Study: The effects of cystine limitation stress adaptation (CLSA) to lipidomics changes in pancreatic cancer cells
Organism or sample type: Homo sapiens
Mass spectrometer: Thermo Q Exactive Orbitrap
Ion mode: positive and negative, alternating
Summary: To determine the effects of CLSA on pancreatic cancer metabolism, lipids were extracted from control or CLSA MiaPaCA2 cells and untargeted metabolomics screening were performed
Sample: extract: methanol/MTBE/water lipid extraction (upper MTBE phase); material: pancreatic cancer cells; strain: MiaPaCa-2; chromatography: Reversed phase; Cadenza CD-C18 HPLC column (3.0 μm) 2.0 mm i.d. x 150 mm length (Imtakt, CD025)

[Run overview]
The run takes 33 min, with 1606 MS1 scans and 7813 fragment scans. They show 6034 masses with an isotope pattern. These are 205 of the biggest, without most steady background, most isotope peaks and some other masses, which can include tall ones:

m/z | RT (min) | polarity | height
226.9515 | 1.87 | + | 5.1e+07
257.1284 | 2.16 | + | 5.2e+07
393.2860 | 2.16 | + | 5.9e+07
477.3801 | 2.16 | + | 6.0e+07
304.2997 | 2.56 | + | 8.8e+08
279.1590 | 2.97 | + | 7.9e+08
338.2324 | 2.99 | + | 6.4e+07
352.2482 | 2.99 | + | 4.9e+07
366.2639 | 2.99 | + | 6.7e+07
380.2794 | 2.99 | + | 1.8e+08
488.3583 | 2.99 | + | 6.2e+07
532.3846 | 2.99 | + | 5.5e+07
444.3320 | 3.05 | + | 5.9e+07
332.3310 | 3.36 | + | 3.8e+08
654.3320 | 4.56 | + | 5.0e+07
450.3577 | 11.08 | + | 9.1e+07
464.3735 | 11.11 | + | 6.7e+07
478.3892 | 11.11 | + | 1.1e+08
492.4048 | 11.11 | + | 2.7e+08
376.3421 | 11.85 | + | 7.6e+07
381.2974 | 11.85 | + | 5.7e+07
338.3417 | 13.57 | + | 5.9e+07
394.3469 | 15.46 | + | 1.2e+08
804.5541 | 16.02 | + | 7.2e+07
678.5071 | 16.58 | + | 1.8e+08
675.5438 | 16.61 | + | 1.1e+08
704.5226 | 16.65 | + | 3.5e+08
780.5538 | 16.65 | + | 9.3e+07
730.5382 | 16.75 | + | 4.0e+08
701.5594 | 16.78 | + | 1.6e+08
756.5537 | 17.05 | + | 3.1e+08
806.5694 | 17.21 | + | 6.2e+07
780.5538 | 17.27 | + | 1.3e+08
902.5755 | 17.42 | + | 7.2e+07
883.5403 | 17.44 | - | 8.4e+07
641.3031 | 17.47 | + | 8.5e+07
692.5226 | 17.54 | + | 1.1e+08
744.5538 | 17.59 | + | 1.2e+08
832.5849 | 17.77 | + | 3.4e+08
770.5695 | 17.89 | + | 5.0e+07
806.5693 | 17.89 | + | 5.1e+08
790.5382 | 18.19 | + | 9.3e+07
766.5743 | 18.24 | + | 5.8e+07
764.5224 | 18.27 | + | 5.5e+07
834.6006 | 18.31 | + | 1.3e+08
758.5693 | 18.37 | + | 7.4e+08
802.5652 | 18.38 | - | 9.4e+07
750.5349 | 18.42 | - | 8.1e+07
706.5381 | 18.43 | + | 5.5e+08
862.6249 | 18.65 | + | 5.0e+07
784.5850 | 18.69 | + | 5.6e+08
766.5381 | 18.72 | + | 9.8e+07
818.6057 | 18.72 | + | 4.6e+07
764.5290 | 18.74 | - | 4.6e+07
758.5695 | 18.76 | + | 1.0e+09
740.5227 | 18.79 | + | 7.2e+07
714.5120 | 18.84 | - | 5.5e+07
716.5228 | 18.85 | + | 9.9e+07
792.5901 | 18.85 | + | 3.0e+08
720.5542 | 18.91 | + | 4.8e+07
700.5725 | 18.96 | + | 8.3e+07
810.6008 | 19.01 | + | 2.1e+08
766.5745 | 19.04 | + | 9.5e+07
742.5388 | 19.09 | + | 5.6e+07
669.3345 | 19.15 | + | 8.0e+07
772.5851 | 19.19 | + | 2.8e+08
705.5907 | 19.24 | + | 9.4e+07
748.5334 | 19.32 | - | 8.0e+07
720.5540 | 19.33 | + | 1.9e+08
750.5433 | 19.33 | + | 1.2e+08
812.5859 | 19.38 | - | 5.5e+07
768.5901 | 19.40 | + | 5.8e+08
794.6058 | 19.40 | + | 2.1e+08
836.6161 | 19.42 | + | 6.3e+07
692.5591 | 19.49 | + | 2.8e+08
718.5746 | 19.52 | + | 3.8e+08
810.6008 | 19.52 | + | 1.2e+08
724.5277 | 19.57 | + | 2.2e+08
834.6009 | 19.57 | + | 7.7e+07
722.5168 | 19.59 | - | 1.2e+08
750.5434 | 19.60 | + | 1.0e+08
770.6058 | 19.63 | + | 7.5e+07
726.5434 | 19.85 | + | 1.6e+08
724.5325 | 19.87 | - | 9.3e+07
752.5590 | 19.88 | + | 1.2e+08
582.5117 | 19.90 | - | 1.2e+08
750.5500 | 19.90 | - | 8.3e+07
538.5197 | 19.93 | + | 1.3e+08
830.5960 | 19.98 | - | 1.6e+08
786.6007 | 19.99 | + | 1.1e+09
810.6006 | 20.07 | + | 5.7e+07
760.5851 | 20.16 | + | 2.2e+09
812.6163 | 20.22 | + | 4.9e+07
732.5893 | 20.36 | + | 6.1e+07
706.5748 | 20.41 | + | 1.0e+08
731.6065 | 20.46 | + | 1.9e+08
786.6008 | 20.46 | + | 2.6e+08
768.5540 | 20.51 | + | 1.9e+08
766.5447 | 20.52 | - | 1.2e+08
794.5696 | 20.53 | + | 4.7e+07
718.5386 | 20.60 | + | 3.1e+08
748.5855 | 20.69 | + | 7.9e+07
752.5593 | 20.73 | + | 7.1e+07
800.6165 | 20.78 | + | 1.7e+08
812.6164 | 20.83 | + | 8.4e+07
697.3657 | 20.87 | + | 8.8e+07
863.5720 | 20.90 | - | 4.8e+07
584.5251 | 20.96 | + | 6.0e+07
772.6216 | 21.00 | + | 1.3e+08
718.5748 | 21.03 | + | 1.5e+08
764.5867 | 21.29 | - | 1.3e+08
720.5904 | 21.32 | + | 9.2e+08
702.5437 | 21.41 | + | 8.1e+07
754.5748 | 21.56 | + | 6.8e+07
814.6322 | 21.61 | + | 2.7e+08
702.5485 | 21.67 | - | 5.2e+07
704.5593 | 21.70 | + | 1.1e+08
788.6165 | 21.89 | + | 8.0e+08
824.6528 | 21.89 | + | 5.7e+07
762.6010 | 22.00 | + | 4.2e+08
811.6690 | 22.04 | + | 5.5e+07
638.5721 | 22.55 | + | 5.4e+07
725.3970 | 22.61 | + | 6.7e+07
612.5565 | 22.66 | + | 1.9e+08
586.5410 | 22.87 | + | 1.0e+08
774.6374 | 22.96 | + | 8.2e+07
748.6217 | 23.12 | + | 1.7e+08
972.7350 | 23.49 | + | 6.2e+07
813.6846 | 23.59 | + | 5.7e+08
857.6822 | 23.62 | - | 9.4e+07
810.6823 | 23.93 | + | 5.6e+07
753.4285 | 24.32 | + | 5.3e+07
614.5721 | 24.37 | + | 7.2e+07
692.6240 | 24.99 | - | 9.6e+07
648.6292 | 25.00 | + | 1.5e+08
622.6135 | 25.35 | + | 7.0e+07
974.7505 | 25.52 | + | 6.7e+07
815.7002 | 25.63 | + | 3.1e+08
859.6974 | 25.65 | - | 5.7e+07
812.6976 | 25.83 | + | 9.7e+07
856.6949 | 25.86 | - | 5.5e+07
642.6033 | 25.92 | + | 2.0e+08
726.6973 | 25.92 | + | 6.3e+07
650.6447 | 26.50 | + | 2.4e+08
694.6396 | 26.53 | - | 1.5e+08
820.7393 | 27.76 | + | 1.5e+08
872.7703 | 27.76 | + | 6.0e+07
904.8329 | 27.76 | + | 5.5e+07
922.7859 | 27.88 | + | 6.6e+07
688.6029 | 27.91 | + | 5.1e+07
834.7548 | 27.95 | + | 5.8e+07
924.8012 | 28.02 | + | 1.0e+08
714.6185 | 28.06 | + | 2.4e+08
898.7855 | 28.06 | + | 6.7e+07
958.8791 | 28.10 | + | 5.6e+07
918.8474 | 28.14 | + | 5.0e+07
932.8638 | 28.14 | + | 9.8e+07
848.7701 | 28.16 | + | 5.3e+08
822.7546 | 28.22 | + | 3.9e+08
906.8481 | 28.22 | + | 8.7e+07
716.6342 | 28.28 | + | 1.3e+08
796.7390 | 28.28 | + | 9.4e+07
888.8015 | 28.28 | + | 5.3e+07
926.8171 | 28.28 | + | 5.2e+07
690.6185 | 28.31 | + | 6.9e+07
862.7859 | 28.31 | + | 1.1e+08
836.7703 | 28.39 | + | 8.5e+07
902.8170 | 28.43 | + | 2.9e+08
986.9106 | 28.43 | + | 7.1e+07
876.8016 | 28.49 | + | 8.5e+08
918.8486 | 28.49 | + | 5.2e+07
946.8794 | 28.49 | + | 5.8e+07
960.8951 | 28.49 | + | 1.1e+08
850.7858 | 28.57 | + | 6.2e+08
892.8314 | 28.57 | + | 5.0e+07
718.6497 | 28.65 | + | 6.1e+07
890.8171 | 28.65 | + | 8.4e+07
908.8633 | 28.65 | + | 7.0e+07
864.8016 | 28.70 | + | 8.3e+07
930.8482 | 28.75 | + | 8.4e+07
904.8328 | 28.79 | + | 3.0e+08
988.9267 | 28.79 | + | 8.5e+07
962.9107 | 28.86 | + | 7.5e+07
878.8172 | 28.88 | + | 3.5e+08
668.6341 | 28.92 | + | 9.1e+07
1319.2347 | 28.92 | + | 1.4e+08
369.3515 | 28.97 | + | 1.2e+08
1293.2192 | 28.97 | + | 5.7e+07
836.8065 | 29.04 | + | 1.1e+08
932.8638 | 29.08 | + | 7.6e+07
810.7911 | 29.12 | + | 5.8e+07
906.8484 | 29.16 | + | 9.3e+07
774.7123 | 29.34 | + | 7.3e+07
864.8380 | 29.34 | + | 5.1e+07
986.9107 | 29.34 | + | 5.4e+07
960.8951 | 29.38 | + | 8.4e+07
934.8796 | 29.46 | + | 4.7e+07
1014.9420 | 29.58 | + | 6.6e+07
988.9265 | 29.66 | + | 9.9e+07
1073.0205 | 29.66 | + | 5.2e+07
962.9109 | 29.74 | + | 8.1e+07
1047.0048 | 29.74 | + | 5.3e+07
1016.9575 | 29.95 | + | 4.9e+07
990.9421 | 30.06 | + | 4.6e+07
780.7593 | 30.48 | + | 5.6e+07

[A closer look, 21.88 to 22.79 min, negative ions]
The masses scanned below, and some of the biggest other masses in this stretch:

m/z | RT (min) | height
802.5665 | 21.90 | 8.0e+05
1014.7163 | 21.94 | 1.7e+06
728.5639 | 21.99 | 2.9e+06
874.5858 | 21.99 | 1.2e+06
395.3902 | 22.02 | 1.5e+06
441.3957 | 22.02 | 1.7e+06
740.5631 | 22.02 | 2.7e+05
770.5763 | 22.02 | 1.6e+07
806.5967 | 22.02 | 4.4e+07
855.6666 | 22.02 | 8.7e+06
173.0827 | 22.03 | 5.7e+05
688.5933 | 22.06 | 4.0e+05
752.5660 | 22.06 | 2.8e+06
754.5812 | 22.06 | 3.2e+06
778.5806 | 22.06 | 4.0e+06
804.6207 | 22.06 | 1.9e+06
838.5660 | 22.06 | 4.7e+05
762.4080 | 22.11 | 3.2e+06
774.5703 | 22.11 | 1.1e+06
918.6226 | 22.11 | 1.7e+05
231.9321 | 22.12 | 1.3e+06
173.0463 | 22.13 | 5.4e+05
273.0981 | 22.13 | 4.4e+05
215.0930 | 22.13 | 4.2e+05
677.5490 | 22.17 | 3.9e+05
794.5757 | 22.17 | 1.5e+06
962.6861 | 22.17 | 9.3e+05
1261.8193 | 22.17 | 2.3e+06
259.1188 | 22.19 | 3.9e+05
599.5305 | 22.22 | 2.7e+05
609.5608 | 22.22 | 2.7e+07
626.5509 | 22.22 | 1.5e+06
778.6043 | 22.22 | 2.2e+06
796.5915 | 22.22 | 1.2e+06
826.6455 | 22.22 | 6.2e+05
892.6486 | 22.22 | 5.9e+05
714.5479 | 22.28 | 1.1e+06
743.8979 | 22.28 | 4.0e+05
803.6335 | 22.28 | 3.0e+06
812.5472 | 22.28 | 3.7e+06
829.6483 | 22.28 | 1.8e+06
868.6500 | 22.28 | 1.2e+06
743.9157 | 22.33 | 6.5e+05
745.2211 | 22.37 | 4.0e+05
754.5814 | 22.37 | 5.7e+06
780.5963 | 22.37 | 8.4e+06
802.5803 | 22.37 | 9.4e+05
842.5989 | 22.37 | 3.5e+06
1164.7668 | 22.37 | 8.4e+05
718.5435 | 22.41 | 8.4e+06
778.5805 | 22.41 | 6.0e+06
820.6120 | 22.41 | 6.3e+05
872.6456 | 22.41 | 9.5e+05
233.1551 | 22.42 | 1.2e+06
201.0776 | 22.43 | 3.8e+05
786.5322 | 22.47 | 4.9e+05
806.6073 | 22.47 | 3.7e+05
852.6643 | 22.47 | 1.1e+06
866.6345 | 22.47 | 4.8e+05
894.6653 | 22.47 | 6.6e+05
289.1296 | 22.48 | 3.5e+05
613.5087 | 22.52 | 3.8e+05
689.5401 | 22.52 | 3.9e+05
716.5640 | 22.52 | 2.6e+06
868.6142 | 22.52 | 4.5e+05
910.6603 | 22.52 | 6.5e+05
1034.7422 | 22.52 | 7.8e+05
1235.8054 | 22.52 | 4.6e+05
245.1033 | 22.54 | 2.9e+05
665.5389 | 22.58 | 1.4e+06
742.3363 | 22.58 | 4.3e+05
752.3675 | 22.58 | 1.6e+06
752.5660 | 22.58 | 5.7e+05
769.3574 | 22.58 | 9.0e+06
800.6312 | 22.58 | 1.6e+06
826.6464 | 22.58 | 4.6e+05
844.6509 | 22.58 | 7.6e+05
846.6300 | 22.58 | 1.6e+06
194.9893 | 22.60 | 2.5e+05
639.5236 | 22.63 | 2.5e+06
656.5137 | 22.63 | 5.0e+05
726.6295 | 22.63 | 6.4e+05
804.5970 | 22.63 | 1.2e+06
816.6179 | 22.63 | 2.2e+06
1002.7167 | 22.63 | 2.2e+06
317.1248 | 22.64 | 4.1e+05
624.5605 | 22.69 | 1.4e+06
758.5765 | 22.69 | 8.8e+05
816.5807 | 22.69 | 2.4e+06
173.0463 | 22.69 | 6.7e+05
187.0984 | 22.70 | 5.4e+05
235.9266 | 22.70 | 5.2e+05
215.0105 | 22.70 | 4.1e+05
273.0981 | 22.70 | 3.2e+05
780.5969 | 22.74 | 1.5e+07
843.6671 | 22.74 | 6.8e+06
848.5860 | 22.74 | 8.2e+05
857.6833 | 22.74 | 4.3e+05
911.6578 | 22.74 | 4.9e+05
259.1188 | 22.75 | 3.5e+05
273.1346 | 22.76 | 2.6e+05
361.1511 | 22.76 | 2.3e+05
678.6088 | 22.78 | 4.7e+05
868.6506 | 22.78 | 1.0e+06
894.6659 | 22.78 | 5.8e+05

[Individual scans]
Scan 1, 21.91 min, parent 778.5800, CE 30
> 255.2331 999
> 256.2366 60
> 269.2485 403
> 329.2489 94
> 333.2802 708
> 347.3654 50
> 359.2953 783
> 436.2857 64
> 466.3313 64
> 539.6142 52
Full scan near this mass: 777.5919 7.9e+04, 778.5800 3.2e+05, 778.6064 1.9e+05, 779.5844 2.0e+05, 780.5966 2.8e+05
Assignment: C45H81NO7P-; most likely C45H82NO7P as [M-H]-. No structure assigned. This scan alone may not settle the call. (p = 0.76)

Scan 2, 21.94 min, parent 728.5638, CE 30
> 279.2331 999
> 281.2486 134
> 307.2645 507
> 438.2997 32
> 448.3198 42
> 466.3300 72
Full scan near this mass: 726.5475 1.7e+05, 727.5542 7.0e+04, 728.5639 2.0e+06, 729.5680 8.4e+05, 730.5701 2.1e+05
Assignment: Peaks explained: 307.2645 C20H35O2-, 279.2331 C18H31O2-. PE O-36:2, C41H80NO7P, [M-H]- (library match).

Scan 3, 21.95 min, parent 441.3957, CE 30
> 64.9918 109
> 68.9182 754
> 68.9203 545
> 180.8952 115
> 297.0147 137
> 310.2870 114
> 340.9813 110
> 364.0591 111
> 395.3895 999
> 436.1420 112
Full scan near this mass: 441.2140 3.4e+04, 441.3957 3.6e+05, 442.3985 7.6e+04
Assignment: Neutral losses: CH2O2 to 395.3895. The ion is C27H53O4-. Some main peaks are unassigned, so the spectrum may be mixed.

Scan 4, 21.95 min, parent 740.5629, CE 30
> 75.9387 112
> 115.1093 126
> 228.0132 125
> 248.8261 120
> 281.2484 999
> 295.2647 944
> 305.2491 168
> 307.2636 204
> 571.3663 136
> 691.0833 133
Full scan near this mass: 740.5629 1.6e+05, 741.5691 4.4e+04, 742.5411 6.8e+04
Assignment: Fragments: 307.2636 C20H35O2-, 305.2491 C20H33O2-, 295.2647 C19H35O2-, 281.2484 C18H33O2-. C42H79NO7P-; most likely C42H80NO7P as [M-H]-. No structure assigned. (p = 0.95) Likely class: Glycerophospholipids.

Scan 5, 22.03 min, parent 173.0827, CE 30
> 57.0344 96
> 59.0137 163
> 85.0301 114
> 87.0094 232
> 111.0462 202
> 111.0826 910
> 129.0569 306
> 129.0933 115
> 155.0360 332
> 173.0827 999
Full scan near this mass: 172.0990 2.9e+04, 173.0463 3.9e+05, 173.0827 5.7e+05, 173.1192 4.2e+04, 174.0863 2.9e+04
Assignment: Fragments: 111.0826 C7H11O-, 87.0094 C3H3O3-. C8H13O4-; most likely C8H14O4 as [M-H]-. No structure assigned. (p = 0.90)

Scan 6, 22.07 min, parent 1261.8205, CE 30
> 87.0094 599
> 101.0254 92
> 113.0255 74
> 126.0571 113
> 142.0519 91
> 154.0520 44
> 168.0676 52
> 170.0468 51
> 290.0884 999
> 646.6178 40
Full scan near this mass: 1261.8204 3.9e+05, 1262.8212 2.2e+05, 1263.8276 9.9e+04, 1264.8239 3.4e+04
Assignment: Assigned product ions: 290.0884 C11H16NO8-, 142.0519 C6H8NO3-, 126.0571 C6H8NO2-, 113.0255 C5H5O3-, 101.0254 C4H5O3-, 87.0094 C3H3O3-. C65H117N2O21-; most likely C65H118N2O21 as [M-H]-. No structure assigned. (p = 0.89). Likely class: Sphingolipids.
Structure candidates for C65H118N2O21 [M-H]-, most likely first: GM3 d18:1/24:1, CCCCCCCCC=CCCCCCCCCCCCCCC(=O)NC(COC1OC(CO)C(OC2OC(CO)C(O)C(OC3(C(=O)O)CC(O)C(NC(C)=O)C(C(O)C(O)CO)O3)C2O)C(O)C1O)C(O)C=CCCCCCCCCCCCCC (18%) | GM3 d20:1/22:1, CCCCCCCCC=CCCCCCCCCCCCC(=O)NC(COC1OC(CO)C(OC2OC(CO)C(O)C(OC3(C(=O)O)CC(O)C(NC(C)=O)C(C(O)C(O)CO)O3)C2O)C(O)C1O)C(O)C=CCCCCCCCCCCCCCCC (12%) | CCCCCCC=CCCCCCCCCCC(=O)NC(COC1OC(CO)C(OC2OC(CO)C(O)C(OC3(C(=O)O)CC(O)C(NC(C)=O)C(C(O)C(O)CO)O3)C2O)C(O)C1O)C(O)C=CCCCCCCCCCCCCCCCCCCC (4%) | other (66%)

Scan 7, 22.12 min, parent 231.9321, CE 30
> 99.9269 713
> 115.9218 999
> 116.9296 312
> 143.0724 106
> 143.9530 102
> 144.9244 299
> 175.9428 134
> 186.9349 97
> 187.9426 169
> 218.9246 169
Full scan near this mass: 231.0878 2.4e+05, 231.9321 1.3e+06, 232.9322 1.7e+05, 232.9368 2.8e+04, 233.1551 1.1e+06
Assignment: Reads as inorganic or metal-containing ion. (p = 0.80)

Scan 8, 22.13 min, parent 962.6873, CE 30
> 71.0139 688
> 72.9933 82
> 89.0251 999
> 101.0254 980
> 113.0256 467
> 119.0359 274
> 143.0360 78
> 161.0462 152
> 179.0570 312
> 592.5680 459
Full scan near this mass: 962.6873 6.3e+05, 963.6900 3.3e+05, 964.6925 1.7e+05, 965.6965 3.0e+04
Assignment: Fragments with one fitting formula: 89.0251 C3H5O3-, 72.9933 C2HO3-, 71.0139 C3H3O2-.

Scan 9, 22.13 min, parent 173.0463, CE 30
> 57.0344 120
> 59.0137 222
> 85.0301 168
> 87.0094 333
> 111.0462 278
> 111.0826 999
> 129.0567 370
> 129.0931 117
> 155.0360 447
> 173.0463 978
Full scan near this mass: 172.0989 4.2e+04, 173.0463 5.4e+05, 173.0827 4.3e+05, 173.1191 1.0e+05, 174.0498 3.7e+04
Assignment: Neutral losses: H2O to 155.0360, CO2 to 129.0567. Assigned ions: 155.0360 C7H7O4-, 129.0567 C6H9O3-, 87.0094 C3H3O3-. The ion is C7H9O5-. (p = 0.91)

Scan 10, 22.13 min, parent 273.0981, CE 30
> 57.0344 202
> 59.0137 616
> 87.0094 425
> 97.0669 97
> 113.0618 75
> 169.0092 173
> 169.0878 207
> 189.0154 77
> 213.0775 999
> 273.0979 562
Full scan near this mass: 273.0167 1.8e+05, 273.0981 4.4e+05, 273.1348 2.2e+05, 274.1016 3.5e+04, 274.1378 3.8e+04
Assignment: Fragments: 213.0775 C10H13O5-, 169.0878 C9H13O3-, 87.0094 C3H3O3-, 59.0137 C2H3O2-. The ion is C12H17O7-. (p = 0.99)

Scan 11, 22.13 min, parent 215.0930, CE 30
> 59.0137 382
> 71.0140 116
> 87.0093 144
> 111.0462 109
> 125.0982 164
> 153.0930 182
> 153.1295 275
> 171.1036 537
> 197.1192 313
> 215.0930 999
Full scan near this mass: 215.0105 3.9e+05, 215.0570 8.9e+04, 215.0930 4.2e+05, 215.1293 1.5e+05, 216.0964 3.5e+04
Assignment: Neutral losses: CO2 to 171.1036. Fragment formulas: 171.1036 C9H15O3-, 153.0930 C9H13O2-, 59.0137 C2H3O2-. Ion formula probably C10H15O5-. (p = 0.84) The spectrum may be mixed.

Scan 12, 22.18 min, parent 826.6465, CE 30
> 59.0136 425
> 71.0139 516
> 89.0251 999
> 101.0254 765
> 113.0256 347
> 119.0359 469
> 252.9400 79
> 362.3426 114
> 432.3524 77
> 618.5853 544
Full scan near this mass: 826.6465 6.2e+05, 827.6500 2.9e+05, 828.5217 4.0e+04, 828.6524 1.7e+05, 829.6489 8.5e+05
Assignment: Fragments with one fitting formula: 89.0251 C3H5O3-, 71.0139 C3H3O2-, 59.0136 C2H3O2-.

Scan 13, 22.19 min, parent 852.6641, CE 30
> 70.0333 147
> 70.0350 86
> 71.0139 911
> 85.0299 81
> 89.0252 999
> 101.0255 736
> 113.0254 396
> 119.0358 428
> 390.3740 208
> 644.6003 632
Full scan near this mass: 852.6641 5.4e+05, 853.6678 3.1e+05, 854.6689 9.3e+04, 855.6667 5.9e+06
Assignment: Fragments with one fitting formula: 89.0252 C3H5O3-, 85.0299 C4H5O2-, 71.0139 C3H3O2-.

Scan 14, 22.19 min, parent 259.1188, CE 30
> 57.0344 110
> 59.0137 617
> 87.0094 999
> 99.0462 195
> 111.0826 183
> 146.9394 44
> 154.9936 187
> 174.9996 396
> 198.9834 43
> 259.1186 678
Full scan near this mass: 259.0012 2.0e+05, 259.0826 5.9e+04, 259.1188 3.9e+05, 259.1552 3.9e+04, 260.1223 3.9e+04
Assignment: Assigned product ions: 111.0826 C7H11O-, 99.0462 C5H7O2-, 87.0094 C3H3O3-, 59.0137 C2H3O2-, 57.0344 C3H5O-. Ion formula probably C12H19O6-. (p = 0.82)

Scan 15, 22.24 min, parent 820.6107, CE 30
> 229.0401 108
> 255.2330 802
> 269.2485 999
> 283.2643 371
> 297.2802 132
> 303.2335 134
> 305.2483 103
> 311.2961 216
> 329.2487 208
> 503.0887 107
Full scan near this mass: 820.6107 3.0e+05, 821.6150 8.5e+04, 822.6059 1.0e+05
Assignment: Peaks explained: 283.2643 C18H35O2-, 269.2485 C17H33O2-, 255.2330 C16H31O2-. Probably PC 35:0, C43H86NO8P, as [M+HCOO]-. (p = 0.75)

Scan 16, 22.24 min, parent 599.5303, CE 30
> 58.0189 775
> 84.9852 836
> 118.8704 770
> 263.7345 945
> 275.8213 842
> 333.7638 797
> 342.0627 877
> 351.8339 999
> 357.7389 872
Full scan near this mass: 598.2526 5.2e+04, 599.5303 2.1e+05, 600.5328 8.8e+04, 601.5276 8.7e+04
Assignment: Reads as inorganic or metal-containing ion. (p = 0.65)

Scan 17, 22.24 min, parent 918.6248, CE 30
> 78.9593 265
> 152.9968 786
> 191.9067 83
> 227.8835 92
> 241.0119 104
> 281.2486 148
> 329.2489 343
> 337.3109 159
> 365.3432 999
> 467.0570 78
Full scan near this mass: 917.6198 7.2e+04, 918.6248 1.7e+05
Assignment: Assigned ions: 365.3432 C24H45O2-, 329.2489 C22H33O2-, 152.9968 C3H6O5P-, 78.9593 O3P-. Ion formula probably C52H89NO10P-. (p = 0.74)

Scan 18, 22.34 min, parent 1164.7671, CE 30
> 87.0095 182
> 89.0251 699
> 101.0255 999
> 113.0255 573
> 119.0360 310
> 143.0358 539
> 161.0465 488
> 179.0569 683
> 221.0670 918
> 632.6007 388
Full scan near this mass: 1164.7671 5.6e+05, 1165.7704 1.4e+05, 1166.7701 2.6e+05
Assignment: Fragment formulas: 221.0670 C8H13O7-, 179.0569 C6H11O6-, 161.0465 C6H9O5-, 143.0358 C6H7O4-, 101.0255 C4H5O3-, 89.0251 C3H5O3-. C60H110NO20-; most likely C59H109NO18 as [M+HCOO]-. No structure assigned. (p = 0.94). Likely class: Sphingolipids.
Structure candidates for C59H109NO18 [M+HCOO]-, most likely first: CCCCCCCCC=CCCCCCCCC(=O)NC(COC1OC(CO)C(OC2OC(CO)C(OC3OC(CO)C(O)C(O)C3O)C(O)C2O)C(O)C1O)C(O)C=CCCCCCCCCCCCCCCCCCC (10%) | CCCCCCCCCC=CCCCCCCCC(=O)NC(COC1OC(CO)C(OC2OC(CO)C(OC3OC(CO)C(O)C(O)C3O)C(O)C2O)C(O)C1O)C(O)C=CCCCCCCCCCCCCCCCCC (5%) | CCCCCCCCC=CCCCCCCCCCC(=O)NC(COC1OC(CO)C(OC2OC(CO)C(OC3OC(CO)C(O)C(O)C3O)C(O)C2O)C(O)C1O)C(O)C=CCCCCCCCCCCCCCCCC (4%) | CCCCCCCCCC=CCCCCCCCCCC(=O)NC(COC1OC(CO)C(OC2OC(CO)C(OC3OC(CO)C(O)C(O)C3O)C(O)C2O)C(O)C1O)C(O)C=CCCCCCCCCCCCCCCC (4%) | CCCCCC=CCCCCCCCC(=O)NC(COC1OC(CO)C(OC2OC(CO)C(OC3OC(CO)C(O)C(O)C3O)C(O)C2O)C(O)C1O)C(O)C=CCCCCCCCCCCCCCCCCCCCCC (4%) | other (73%)

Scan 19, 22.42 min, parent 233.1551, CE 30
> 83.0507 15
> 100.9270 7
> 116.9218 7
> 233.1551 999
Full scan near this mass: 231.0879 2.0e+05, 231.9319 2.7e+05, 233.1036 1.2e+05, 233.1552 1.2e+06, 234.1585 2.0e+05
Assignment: The ion is C15H21O2-. (p = 0.98)

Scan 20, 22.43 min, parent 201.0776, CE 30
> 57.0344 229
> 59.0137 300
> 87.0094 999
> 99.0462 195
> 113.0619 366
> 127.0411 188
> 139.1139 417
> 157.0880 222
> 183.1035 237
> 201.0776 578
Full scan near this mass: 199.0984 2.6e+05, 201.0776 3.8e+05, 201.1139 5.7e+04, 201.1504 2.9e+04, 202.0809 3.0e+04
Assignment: Neutral losses: CO2 to 157.0880. Fragments: 157.0880 C8H13O3-, 127.0411 C6H7O3-, 99.0462 C5H7O2-, 87.0094 C3H3O3-, 59.0137 C2H3O2-, 57.0344 C3H5O-. Ion formula probably C9H13O5-. (p = 0.85)

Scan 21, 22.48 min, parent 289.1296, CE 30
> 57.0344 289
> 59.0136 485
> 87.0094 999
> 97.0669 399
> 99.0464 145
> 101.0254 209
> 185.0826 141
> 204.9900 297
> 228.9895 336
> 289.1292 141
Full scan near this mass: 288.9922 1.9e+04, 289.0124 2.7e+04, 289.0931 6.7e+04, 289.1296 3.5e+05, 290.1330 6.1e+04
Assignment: Assigned product ions: 97.0669 C6H9O-, 87.0094 C3H3O3-, 59.0136 C2H3O2-, 57.0344 C3H5O-. Ion formula probably C13H21O7-. (p = 0.72)

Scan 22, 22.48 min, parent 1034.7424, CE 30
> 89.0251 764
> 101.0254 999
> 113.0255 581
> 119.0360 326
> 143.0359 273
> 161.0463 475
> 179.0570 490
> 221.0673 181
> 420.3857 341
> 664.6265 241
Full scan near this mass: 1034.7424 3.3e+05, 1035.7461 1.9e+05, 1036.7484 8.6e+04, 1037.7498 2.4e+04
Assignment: Fragments with one fitting formula: 89.0251 C3H5O3-.

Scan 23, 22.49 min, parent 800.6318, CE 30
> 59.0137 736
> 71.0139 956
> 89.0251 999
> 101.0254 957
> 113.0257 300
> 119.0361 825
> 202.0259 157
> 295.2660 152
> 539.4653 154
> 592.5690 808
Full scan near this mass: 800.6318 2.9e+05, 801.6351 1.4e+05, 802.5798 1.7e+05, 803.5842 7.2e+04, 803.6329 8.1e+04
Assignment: Fragments with one fitting formula: 89.0251 C3H5O3-, 71.0139 C3H3O2-, 59.0137 C2H3O2-.

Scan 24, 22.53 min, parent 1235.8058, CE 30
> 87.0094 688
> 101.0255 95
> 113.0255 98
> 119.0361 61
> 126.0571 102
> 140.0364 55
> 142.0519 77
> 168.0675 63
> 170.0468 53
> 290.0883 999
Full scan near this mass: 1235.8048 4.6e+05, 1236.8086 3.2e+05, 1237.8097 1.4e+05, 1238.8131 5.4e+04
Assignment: Peaks explained: 290.0883 C11H16NO8-, 142.0519 C6H8NO3-, 126.0571 C6H8NO2-, 113.0255 C5H5O3-, 101.0255 C4H5O3-, 87.0094 C3H3O3-. C63H115N2O21-; most likely C63H116N2O21 as [M-H]-. No structure assigned. (p = 0.94).
Structure candidates for C63H116N2O21 [M-H]-, most likely first: GM3 d18:1/22:0, CCCCCCCCCCCCCC=CC(O)C(COC1OC(CO)C(OC2OC(CO)C(O)C(OC3(C(=O)O)CC(O)C(NC(C)=O)C(C(O)C(O)CO)O3)C2O)C(O)C1O)NC(=O)CCCCCCCCCCCCCCCCCCCCC (20%) | GM3 d20:0/20:1, CCCCCCCCC=CCCCCCCCCCC(=O)NC(COC1OC(CO)C(OC2OC(CO)C(O)C(OC3(C(=O)O)CC(O)C(NC(C)=O)C(C(O)C(O)CO)O3)C2O)C(O)C1O)C(O)CCCCCCCCCCCCCCCCC (15%) | CCCCCCCCCCCCCCCCCC=CC(O)C(COC1OC(CO)C(OC2OC(CO)C(O)C(OC3(C(=O)O)CC(O)C(NC(C)=O)C(C(O)C(O)CO)O3)C2O)C(O)C1O)NC(=O)CCCCCCCCCCCCCCCCC (4%) | CCCCCCCCCCCCCCCCCCCC=CC(O)C(COC1OC(CO)C(OC2OC(CO)C(O)C(OC3(C(=O)O)CC(O)C(NC(C)=O)C(C(O)C(O)CO)O3)C2O)C(O)C1O)NC(=O)CCCCCCCCCCCCCCC (4%) | CCCCCCCCCCCC=CC(O)C(COC1OC(CO)C(OC2OC(CO)C(O)C(OC3(C(=O)O)CC(O)C(NC(C)=O)C(C(O)C(O)CO)O3)C2O)C(O)C1O)NC(=O)CCCCCCCCCCCCCCCCCCCCCCC (3%) | other (54%)

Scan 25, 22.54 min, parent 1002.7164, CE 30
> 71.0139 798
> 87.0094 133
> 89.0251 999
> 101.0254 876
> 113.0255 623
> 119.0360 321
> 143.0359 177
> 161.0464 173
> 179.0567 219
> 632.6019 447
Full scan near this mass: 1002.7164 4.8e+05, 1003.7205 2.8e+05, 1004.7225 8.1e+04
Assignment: Fragments with one fitting formula: 89.0251 C3H5O3-, 87.0094 C3H3O3-, 71.0139 C3H3O2-.

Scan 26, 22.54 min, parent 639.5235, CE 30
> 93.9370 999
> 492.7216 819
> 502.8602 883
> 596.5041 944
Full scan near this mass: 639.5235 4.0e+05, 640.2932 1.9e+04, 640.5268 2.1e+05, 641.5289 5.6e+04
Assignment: Reads as inorganic or metal-containing ion. (p = 0.65)

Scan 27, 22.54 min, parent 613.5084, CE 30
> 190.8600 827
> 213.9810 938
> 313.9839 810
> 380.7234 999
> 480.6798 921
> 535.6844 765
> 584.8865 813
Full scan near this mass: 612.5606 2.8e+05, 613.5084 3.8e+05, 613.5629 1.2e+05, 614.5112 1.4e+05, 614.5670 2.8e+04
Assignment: Reads as inorganic or metal-containing ion. (p = 0.65)

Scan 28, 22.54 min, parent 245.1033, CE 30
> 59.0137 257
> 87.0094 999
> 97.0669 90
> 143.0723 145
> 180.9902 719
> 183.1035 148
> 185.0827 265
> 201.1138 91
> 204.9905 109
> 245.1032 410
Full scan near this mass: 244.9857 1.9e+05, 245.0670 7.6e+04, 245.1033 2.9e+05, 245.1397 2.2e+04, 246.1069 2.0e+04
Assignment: Assigned product ions: 185.0827 C9H13O4-, 183.1035 C10H15O3-, 87.0094 C3H3O3-, 59.0137 C2H3O2-. The ion is C11H17O6-. (p = 1.00)

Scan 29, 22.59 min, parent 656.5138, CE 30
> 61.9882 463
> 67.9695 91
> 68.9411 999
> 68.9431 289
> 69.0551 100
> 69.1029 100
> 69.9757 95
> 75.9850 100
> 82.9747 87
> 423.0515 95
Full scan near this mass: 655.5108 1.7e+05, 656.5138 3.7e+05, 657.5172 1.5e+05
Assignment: Reads as inorganic or metal-containing ion. (p = 0.65)

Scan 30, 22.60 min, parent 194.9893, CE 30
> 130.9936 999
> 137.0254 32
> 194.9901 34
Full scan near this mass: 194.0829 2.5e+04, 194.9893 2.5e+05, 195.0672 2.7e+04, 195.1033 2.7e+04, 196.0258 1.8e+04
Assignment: Ion formula probably C4HF6O2-. Another ion of the same compound would help confirm this. (p = 0.59)

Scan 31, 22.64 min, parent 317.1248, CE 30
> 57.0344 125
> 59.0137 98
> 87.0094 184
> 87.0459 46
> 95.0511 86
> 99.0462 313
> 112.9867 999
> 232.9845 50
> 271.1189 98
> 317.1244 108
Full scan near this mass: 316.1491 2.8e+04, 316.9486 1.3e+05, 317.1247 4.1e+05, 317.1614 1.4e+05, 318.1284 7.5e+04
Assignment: The ion is C14H21O8-. This scan alone may not settle the call.

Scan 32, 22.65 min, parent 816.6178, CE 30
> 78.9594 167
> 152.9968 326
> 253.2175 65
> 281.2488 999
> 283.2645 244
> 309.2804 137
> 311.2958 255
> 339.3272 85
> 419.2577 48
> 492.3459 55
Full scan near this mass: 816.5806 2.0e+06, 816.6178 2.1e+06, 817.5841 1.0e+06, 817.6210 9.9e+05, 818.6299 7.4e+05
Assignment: Assigned product ions: 311.2958 C20H39O2-, 283.2645 C18H35O2-, 281.2488 C18H33O2-, 152.9968 C3H6O5P-. Ion formula probably C45H87NO9P-. (p = 0.58)

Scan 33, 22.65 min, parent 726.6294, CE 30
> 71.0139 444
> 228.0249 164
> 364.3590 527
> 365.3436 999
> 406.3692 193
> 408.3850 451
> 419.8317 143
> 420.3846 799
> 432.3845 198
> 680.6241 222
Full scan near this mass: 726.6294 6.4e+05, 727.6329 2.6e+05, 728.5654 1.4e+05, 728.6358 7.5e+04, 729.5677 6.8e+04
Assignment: Neutral losses: CH2O2 to 680.6241. Fragments with one fitting formula: 71.0139 C3H3O2-.

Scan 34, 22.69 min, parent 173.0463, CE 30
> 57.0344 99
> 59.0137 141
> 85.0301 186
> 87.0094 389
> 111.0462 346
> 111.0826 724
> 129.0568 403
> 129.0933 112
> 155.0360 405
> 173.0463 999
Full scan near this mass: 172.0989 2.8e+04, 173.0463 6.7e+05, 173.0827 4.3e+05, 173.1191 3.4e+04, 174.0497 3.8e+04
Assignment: Neutral losses: H2O to 155.0360, CO2 to 129.0568. Peaks explained: 155.0360 C7H7O4-, 129.0568 C6H9O3-, 111.0462 C6H7O2-, 87.0094 C3H3O3-, 85.0301 C4H5O2-, 59.0137 C2H3O2-. The ion is C7H9O5-. (p = 0.91)

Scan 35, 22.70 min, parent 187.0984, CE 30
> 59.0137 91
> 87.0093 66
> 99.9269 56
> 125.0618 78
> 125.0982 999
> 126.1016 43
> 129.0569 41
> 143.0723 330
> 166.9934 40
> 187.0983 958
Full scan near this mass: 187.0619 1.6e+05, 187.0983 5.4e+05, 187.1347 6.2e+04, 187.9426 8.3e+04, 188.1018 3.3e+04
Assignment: Ion formula probably C9H15O4-. This spectrum alone may not be enough to confirm it. (p = 0.66)

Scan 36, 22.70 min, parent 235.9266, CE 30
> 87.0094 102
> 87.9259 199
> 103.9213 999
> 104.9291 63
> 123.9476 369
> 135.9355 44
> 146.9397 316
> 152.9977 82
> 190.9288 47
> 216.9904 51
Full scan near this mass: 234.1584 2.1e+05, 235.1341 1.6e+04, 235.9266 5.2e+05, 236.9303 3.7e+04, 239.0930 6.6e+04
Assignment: Reads as inorganic or metal-containing ion. (p = 0.80)

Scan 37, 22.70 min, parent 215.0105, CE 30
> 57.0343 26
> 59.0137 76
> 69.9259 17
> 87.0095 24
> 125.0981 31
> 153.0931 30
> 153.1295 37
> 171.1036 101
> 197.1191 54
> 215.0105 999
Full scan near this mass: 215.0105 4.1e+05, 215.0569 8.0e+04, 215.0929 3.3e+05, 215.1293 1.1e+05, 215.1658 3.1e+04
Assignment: Fragments with one fitting formula: 87.0095 C3H3O3-, 59.0137 C2H3O2-, 57.0343 C3H5O-. The spectrum may be mixed.

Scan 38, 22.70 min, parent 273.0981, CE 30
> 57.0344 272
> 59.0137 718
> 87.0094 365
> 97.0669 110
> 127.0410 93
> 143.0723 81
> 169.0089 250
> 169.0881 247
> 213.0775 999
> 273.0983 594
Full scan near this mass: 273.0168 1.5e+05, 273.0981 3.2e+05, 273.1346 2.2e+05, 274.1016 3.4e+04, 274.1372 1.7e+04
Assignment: Assigned ions: 213.0775 C10H13O5-, 87.0094 C3H3O3-, 59.0137 C2H3O2-, 57.0344 C3H5O-. The ion is C12H17O7-. (p = 0.99)

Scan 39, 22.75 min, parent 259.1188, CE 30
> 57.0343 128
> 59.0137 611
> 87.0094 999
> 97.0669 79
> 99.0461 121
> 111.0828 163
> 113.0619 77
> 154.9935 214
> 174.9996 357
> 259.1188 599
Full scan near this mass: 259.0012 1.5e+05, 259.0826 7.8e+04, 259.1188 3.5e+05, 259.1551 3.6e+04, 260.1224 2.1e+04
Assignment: Ion formula probably C12H19O6-. (p = 0.82)

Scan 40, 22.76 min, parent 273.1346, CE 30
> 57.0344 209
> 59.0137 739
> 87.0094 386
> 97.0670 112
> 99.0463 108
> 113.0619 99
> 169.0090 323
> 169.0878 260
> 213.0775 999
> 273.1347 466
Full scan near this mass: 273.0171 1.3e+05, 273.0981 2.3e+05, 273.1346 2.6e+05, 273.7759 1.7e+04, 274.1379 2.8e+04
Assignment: Assigned ions: 213.0775 C10H13O5-, 169.0878 C9H13O3-, 87.0094 C3H3O3-, 59.0137 C2H3O2-. The ion is C13H21O6-. (p = 1.00)

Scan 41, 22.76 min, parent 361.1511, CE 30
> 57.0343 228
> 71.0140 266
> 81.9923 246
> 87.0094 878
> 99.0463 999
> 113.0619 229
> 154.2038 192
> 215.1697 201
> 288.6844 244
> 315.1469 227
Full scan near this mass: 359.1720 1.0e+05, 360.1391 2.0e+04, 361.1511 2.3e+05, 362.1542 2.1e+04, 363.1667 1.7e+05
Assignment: Neutral losses: CH2O2 to 315.1469. Peaks explained: 113.0619 C6H9O2-, 87.0094 C3H3O3-, 71.0140 C3H3O2-. Ion formula probably C16H25O9-.

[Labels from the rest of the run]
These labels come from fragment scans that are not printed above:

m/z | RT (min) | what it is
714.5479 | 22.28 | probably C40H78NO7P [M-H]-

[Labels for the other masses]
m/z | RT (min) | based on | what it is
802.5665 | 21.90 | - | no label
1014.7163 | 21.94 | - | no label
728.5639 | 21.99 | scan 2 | putatively PE O-36:2, C41H80NO7P [M-H]-
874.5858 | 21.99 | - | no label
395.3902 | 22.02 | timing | probably an in-source fragment of the molecule that gives 441.3957 (C27H53O4-)
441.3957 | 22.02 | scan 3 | probably C27H53O4- (the spectrum may be mixed)
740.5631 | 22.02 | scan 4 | probably C42H80NO7P [M-H]-
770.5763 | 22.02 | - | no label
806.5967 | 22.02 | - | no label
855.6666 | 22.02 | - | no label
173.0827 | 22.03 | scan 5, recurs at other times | probably C8H14O4 [M-H]- (perhaps background, or a peak's tail)
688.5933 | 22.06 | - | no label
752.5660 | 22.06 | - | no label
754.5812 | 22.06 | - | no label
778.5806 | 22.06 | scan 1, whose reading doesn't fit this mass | no label
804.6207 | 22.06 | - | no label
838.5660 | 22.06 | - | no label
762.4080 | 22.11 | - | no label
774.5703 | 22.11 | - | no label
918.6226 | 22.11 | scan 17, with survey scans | probably an isotope peak of 917.6187, and not the ion that its scan alone suggests
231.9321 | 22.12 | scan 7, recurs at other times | probably an inorganic or metal-containing ion (perhaps background, or a peak's tail)
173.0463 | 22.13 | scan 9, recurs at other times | C7H9O5- (perhaps background, or a peak's tail)
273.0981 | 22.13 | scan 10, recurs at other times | C12H17O7- (perhaps background, or a peak's tail)
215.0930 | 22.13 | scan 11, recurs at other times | tentatively C10H15O5- (the spectrum may be mixed) (perhaps background, or a peak's tail)
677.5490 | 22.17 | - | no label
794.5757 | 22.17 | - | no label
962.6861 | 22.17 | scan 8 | no label
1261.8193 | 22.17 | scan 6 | probably C65H118N2O21 [M-H]-
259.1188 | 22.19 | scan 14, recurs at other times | tentatively C12H19O6- (perhaps background, or a peak's tail)
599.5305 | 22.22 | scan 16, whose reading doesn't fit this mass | no label
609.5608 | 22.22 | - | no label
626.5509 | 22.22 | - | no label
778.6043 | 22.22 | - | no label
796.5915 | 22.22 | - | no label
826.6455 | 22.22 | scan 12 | no label
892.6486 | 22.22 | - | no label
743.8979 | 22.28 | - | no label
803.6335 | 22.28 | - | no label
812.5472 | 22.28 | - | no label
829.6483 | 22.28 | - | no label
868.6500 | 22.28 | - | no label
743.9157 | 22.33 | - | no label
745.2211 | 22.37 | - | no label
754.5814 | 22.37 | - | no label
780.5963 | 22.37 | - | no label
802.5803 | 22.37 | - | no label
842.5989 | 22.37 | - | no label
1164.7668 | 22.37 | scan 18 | probably C59H109NO18 [M+HCOO]-
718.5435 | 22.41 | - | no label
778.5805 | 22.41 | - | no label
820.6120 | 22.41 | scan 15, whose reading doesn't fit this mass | no label
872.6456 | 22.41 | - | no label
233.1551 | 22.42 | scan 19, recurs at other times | C15H21O2- (perhaps background, or a peak's tail)
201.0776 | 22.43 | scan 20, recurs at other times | tentatively C9H13O5- (perhaps background, or a peak's tail)
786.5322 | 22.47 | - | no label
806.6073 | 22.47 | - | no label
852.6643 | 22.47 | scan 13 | no label
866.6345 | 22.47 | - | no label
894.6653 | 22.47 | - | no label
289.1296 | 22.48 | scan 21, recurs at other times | tentatively C13H21O7- (perhaps background, or a peak's tail)
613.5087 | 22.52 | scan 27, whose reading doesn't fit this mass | no label
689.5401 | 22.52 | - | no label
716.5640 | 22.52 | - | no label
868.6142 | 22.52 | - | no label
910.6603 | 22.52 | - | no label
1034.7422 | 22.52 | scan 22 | no label
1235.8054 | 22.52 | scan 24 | probably C63H116N2O21 [M-H]-
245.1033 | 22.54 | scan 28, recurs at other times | C11H17O6- (perhaps background, or a peak's tail)
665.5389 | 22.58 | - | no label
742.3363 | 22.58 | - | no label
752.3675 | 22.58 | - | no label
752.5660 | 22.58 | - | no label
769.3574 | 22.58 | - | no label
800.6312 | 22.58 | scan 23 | no label
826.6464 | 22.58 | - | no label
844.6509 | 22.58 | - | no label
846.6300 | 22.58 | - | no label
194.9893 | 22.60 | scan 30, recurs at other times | tentatively C4HF6O2- (perhaps background, or a peak's tail)
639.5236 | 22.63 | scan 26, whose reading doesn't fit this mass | no label
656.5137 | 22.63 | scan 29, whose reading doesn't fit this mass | no label
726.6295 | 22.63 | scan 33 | no label
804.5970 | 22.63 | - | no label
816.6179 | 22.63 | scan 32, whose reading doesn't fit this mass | no label
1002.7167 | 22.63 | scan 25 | no label
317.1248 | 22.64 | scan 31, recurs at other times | probably C14H21O8- (perhaps background, or a peak's tail)
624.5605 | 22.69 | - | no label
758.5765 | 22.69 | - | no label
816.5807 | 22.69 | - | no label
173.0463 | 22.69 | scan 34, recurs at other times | C7H9O5- (perhaps background, or a peak's tail)
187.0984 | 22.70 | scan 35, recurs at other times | tentatively C9H15O4- (perhaps background, or a peak's tail)
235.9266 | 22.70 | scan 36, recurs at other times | probably an inorganic or metal-containing ion (perhaps background, or a peak's tail)
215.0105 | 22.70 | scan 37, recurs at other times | no label (perhaps background, or a peak's tail)
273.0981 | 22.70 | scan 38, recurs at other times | C12H17O7- (perhaps background, or a peak's tail)
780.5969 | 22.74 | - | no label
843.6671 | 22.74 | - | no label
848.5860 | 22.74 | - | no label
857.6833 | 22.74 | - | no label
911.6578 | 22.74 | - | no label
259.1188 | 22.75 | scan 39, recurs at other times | tentatively C12H19O6- (perhaps background, or a peak's tail)
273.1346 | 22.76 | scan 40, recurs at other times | C13H21O6- (perhaps background, or a peak's tail)
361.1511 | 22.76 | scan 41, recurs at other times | tentatively C16H25O9- (perhaps background, or a peak's tail)
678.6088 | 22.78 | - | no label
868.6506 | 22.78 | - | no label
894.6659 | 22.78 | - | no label